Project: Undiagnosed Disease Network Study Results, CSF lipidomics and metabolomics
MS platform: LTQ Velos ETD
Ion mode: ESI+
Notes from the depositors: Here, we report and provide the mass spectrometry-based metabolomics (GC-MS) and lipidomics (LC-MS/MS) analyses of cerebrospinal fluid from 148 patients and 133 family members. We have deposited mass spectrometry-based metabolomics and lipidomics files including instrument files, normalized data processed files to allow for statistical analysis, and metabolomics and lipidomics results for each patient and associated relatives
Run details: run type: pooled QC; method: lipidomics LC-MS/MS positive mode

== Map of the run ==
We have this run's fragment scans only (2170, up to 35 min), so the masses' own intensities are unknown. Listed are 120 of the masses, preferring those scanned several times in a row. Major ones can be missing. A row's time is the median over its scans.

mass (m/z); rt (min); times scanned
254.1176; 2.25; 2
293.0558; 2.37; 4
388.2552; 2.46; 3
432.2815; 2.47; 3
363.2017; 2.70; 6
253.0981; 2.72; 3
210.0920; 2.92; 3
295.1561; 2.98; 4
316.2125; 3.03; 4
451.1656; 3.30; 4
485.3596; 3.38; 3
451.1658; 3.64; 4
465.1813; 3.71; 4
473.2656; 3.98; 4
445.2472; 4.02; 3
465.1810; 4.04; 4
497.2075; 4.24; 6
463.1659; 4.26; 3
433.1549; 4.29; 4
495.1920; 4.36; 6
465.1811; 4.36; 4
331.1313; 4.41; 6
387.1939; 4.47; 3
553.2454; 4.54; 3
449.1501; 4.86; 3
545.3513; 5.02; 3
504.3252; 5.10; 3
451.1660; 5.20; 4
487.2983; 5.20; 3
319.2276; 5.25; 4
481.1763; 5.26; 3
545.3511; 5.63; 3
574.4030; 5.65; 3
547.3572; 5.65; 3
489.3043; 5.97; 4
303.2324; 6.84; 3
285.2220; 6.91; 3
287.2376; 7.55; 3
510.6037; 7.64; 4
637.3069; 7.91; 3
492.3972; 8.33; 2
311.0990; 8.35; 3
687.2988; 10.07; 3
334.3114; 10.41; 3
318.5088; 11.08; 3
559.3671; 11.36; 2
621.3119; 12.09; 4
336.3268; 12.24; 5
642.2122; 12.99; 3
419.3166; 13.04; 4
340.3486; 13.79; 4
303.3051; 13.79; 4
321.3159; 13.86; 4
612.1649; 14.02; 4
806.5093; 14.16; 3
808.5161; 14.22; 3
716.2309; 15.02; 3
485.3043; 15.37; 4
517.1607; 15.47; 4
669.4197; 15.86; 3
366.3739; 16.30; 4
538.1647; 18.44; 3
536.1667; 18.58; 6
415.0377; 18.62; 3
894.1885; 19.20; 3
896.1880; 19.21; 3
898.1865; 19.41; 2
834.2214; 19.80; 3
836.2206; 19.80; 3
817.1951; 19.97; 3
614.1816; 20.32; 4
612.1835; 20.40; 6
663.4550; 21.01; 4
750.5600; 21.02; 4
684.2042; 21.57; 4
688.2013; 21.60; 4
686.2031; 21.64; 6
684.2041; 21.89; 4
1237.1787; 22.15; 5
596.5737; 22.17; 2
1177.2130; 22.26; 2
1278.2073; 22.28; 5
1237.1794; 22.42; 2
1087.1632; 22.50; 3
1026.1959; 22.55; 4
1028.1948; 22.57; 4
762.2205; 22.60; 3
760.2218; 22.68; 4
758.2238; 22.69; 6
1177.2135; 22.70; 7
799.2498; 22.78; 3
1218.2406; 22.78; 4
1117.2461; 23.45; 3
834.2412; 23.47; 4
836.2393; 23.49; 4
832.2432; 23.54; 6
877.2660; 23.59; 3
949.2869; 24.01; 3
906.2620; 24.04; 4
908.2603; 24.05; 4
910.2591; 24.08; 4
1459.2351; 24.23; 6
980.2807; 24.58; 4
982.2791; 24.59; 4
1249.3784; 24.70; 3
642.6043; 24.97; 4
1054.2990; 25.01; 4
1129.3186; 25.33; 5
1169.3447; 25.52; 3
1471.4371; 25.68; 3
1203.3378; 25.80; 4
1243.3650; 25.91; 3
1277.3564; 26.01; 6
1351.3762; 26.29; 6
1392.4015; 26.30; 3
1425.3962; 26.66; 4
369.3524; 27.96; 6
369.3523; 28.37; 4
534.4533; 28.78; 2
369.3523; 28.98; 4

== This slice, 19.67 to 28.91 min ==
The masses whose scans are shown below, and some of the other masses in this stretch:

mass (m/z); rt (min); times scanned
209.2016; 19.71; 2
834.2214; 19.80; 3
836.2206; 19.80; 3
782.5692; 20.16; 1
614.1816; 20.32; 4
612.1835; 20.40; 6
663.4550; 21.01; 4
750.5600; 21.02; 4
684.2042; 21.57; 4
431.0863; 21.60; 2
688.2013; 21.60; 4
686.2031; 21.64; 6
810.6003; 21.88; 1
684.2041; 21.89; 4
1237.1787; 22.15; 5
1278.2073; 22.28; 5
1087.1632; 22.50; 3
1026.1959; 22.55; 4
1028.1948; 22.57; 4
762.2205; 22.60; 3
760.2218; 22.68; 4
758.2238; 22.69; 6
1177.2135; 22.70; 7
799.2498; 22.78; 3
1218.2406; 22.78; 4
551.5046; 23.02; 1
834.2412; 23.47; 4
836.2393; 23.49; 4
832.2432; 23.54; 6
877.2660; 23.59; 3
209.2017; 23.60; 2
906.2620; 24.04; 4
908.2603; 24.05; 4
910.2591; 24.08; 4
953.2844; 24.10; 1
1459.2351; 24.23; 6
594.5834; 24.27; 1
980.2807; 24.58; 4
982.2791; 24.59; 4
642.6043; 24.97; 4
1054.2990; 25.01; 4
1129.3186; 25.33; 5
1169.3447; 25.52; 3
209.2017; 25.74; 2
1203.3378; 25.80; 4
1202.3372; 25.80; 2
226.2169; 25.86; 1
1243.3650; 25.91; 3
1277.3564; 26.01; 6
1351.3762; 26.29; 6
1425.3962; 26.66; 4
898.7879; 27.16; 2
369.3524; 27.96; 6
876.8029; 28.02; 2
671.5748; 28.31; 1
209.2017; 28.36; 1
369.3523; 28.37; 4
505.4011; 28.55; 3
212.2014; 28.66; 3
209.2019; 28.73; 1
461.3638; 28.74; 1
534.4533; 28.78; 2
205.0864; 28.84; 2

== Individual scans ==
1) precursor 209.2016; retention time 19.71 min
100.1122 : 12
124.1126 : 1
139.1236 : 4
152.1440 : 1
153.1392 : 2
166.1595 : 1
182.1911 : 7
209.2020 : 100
Ion C13H25N2+, likely [M+H]+ of C13H24N2; structure open.
Fragment ions:
209.2020 C13H25N2+ precursor
182.1911 C12H24N+ loss of HCN
166.1595 C11H20N+ loss of C2H5N
153.1392 C9H17N2+ loss of C4H8
152.1440 C10H18N+ loss of C3H7N
139.1236 C8H15N2+ loss of C5H10
124.1126 C8H14N+ loss of C5H11N
100.1122 C6H14N+

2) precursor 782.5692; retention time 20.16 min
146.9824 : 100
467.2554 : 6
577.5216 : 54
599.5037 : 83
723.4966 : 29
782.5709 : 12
Lipid PC 34:1 (C42H82NO8P, [M+Na]+); chains and positions are not fixed.
Fragment ions:
782.5709 C42H82NNaO8P+ precursor
723.4966 C39H73NaO8P+ loss of C3H9N
577.5216 C37H69O4+
467.2554 C23H41NaO6P+
146.9824 C2H5NaO4P+

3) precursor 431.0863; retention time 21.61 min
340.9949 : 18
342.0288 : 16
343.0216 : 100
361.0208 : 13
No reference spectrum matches. Ranked ion formulas (unconfirmed): C21H16N2NaO7+, score 0.45.

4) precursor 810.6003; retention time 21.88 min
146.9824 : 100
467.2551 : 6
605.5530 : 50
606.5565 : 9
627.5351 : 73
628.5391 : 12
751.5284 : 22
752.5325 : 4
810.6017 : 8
Composition C44H86NNaO8P+; not identified further.
Fragment ions:
810.6017 C44H86NNaO8P+ precursor
751.5284 C41H77NaO8P+ loss of C3H9N
605.5530 C39H73O4+
467.2551 C23H41NaO6P+
146.9824 C2H5NaO4P+

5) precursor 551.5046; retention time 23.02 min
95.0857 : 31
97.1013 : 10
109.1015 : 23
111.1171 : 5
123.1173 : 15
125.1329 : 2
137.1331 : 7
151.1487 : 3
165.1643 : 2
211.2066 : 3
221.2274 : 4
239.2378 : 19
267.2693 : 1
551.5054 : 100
Composition C35H67O4+; not identified further.
Fragment ions:
551.5054 C35H67O4+ precursor
267.2693 C18H35O+
239.2378 C16H31O+
221.2274 C16H29+
211.2066 C14H27O+
165.1643 C12H21+
151.1487 C11H19+
137.1331 C10H17+
125.1329 C9H17+
123.1173 C9H15+
111.1171 C8H15+
109.1015 C8H13+
97.1013 C7H13+
95.0857 C7H11+

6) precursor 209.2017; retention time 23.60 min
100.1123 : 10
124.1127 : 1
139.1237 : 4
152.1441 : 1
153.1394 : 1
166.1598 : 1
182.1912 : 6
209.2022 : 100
Ion C13H25N2+, likely [M+H]+ of C13H24N2; structure open.
Fragment ions:
209.2022 C13H25N2+ precursor
182.1912 C12H24N+ loss of HCN
166.1598 C11H20N+ loss of C2H5N
153.1394 C9H17N2+ loss of C4H8
152.1441 C10H18N+ loss of C3H7N
139.1237 C8H15N2+ loss of C5H10
124.1127 C8H14N+ loss of C5H11N
100.1123 C6H14N+

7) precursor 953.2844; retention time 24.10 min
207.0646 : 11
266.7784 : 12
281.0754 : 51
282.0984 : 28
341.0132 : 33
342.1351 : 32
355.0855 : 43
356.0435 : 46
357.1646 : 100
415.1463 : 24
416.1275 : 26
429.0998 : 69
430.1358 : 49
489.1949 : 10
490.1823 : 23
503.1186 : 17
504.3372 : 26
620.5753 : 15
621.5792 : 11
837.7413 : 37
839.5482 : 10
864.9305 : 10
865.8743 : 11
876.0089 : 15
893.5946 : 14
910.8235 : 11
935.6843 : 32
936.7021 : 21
Reads as siloxane background ion. A better scan would help confirm this.

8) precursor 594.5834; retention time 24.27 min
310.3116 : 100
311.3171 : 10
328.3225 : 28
Ion C38H76NO3+, likely [M+H]+ of C38H75NO3; structure open.
Chance of each structure for C38H75NO3 [M+H]+:
2-(octadecanoylamino)ethyl octadecanoate, CCCCCCCCCCCCCCCCCC(=O)NCCOC(=O)CCCCCCCCCCCCCCCCC, p=0.18
N-(2-hydroxyethyl)-N-octadecanoyloctadecanamide, CCCCCCCCCCCCCCCCCC(=O)N(CCO)C(=O)CCCCCCCCCCCCCCCCC, p=0.03
not listed, p=0.79
Fragment ions:
328.3225 C20H42NO2+
310.3116 C20H40NO+

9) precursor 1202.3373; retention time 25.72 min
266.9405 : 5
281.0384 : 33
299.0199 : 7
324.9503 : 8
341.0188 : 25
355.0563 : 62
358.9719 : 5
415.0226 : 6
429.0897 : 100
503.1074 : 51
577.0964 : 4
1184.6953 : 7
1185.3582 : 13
Reads as siloxane background ion. A better scan would help confirm this.

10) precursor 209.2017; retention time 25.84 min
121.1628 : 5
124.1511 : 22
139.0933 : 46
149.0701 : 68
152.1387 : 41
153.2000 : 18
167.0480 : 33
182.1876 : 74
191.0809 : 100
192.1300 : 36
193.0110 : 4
Composition C13H25N2+; not identified further. A better scan would help confirm this.

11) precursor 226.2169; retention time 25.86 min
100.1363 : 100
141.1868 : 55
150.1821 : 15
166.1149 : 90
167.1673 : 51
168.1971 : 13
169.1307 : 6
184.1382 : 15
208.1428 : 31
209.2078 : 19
Best ion formula, uncertain: C14H28NO+. A better scan would help confirm this.

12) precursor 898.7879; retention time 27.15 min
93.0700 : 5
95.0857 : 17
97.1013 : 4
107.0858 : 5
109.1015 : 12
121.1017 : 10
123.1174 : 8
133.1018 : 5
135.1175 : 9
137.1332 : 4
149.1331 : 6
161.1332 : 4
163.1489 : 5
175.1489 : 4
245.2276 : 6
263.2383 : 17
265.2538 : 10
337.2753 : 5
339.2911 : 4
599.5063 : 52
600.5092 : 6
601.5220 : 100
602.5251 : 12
triacylglycerol; TG 54:5; C57H100O6; [M+NH4]+. Only the total of carbons and double bonds is known.
Fragment ions:
601.5220 C39H69O4+
599.5063 C39H67O4+
339.2911 C21H39O3+
337.2753 C21H37O3+
265.2538 C18H33O+
263.2383 C18H31O+
245.2276 C18H29+
175.1489 C13H19+
163.1489 C12H19+
161.1332 C12H17+
149.1331 C11H17+
137.1332 C10H17+
135.1175 C10H15+
133.1018 C10H13+
123.1174 C9H15+
121.1017 C9H13+
109.1015 C8H13+
107.0858 C8H11+
97.1013 C7H13+
95.0857 C7H11+
93.0700 C7H9+

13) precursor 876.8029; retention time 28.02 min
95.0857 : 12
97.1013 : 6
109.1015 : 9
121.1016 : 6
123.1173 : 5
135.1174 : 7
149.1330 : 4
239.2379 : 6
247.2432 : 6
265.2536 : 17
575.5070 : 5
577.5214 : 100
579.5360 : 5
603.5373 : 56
Lipid: TG 52:2 (C55H102O6, [M+NH4]+). Only the total of carbons and double bonds is known.
Fragment ions:
603.5373 C39H71O4+
579.5360 C37H71O4+
577.5214 C37H69O4+
575.5070 C37H67O4+
265.2536 C18H33O+
247.2432 C18H31+
239.2379 C16H31O+
149.1330 C11H17+
135.1174 C10H15+
123.1173 C9H15+
121.1016 C9H13+
109.1015 C8H13+
97.1013 C7H13+
95.0857 C7H11+

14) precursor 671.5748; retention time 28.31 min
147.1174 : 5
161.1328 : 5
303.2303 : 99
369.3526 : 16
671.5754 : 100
Tentative: CE 18:2 (C45H76O2, [M+Na]+).
Fragment ions:
671.5754 C45H76NaO2+ precursor
369.3526 C27H45+
303.2303 C18H32NaO2+
161.1328 C12H17+

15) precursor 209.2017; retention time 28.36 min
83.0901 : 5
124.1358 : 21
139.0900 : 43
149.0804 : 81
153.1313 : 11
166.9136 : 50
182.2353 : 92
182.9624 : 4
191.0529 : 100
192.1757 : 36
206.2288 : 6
Composition C13H25N2+; not identified further. A better scan would help confirm this.

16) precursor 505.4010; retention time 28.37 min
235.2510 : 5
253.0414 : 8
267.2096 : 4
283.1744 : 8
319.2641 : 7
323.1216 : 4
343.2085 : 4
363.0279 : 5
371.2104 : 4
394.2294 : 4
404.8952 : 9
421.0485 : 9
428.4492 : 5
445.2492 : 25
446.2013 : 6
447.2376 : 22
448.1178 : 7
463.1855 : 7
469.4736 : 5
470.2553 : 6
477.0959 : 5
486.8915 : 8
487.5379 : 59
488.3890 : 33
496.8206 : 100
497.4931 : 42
Best ion formula, uncertain: C30H53N2O4+. A better scan would help confirm this. Much of the strong signal is not assigned to this ion.

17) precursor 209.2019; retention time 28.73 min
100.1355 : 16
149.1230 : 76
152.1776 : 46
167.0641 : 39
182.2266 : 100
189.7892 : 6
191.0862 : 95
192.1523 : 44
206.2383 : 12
Composition C13H25N2+; not identified further. A better scan would help confirm this.

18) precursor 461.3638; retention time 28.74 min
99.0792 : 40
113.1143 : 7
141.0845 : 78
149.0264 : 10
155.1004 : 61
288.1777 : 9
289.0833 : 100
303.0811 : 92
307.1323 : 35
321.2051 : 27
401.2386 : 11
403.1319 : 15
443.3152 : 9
Best ion formula, uncertain: C29H49O4+. Another ion of the same compound would help confirm this. Much of the strong signal is not assigned to this ion.

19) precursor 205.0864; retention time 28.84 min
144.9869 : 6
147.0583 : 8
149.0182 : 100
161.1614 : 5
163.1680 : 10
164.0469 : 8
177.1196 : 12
Composition C12H13O3+; not identified further. Much of the strong signal is not assigned to this ion.

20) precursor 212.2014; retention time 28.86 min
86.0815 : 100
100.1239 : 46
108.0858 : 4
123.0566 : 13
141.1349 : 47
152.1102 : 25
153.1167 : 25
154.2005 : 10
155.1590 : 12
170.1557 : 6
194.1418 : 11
Best ion formula, uncertain: C13H26NO+. Much of the strong signal is not assigned to this ion.

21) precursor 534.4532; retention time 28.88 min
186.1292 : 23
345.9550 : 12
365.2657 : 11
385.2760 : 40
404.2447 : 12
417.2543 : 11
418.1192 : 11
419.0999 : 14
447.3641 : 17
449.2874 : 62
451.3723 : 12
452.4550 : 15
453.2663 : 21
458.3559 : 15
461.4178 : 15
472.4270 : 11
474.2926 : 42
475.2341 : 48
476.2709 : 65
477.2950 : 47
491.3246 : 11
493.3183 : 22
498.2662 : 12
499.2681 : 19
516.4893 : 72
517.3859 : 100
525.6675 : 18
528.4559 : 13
Best ion formula, uncertain: C33H60NO4+. A better scan would help confirm this.

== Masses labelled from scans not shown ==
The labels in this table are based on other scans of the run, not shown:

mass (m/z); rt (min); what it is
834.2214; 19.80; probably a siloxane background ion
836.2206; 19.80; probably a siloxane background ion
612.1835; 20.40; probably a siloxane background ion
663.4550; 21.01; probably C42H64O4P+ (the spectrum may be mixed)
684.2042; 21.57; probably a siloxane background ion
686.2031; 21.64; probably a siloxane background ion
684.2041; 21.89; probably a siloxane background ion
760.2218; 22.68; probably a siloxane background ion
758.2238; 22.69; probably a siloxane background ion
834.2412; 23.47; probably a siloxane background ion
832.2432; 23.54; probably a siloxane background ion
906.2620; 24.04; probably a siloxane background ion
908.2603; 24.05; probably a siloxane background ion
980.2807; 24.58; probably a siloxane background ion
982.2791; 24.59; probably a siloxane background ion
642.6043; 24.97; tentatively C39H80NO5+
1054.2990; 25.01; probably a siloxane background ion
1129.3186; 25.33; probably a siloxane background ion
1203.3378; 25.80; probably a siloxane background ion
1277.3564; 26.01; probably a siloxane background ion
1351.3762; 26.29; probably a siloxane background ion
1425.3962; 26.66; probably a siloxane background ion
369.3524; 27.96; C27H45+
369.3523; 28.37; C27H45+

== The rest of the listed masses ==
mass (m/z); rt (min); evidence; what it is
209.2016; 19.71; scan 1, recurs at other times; probably C13H24N2 [M+H]+ (perhaps background, or a peak's tail)
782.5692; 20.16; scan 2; PC 34:1, C42H82NO8P [M+Na]+
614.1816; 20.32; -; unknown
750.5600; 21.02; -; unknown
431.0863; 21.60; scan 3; unknown
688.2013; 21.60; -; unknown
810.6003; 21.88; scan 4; C44H86NNaO8P+
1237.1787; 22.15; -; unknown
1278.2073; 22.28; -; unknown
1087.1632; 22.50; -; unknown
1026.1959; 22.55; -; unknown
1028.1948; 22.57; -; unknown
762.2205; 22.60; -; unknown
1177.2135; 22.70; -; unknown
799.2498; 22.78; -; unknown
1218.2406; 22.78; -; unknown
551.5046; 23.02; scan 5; C35H67O4+
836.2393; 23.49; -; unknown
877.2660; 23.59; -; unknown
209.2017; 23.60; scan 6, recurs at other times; probably C13H24N2 [M+H]+ (perhaps background, or a peak's tail)
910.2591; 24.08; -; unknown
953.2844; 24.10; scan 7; probably a siloxane background ion
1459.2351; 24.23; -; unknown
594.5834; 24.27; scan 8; probably C38H75NO3 [M+H]+
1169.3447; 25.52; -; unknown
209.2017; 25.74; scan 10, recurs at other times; probably C13H25N2+ (perhaps background, or a peak's tail)
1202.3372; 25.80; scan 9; probably a siloxane background ion
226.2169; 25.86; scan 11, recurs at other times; tentatively C14H28NO+ (perhaps background, or a peak's tail)
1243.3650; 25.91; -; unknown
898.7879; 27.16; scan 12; TG 54:5, C57H100O6 [M+NH4]+
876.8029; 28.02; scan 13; TG 52:2, C55H102O6 [M+NH4]+
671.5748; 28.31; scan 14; tentatively CE 18:2 or an isomer, C45H76O2 [M+Na]+
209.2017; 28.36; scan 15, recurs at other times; probably C13H25N2+ (perhaps background, or a peak's tail)
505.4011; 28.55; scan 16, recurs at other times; tentatively C30H53N2O4+ (the spectrum may be mixed) (perhaps background, or a peak's tail)
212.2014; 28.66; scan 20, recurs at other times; tentatively C13H26NO+ (the spectrum may be mixed) (perhaps background, or a peak's tail)
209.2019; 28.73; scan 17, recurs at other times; probably C13H25N2+ (perhaps background, or a peak's tail)
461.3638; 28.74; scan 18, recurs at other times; tentatively C29H49O4+ (the spectrum may be mixed) (perhaps background, or a peak's tail)
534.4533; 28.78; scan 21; tentatively C33H60NO4+
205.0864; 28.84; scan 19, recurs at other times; probably C12H13O3+ (the spectrum may be mixed) (perhaps background, or a peak's tail)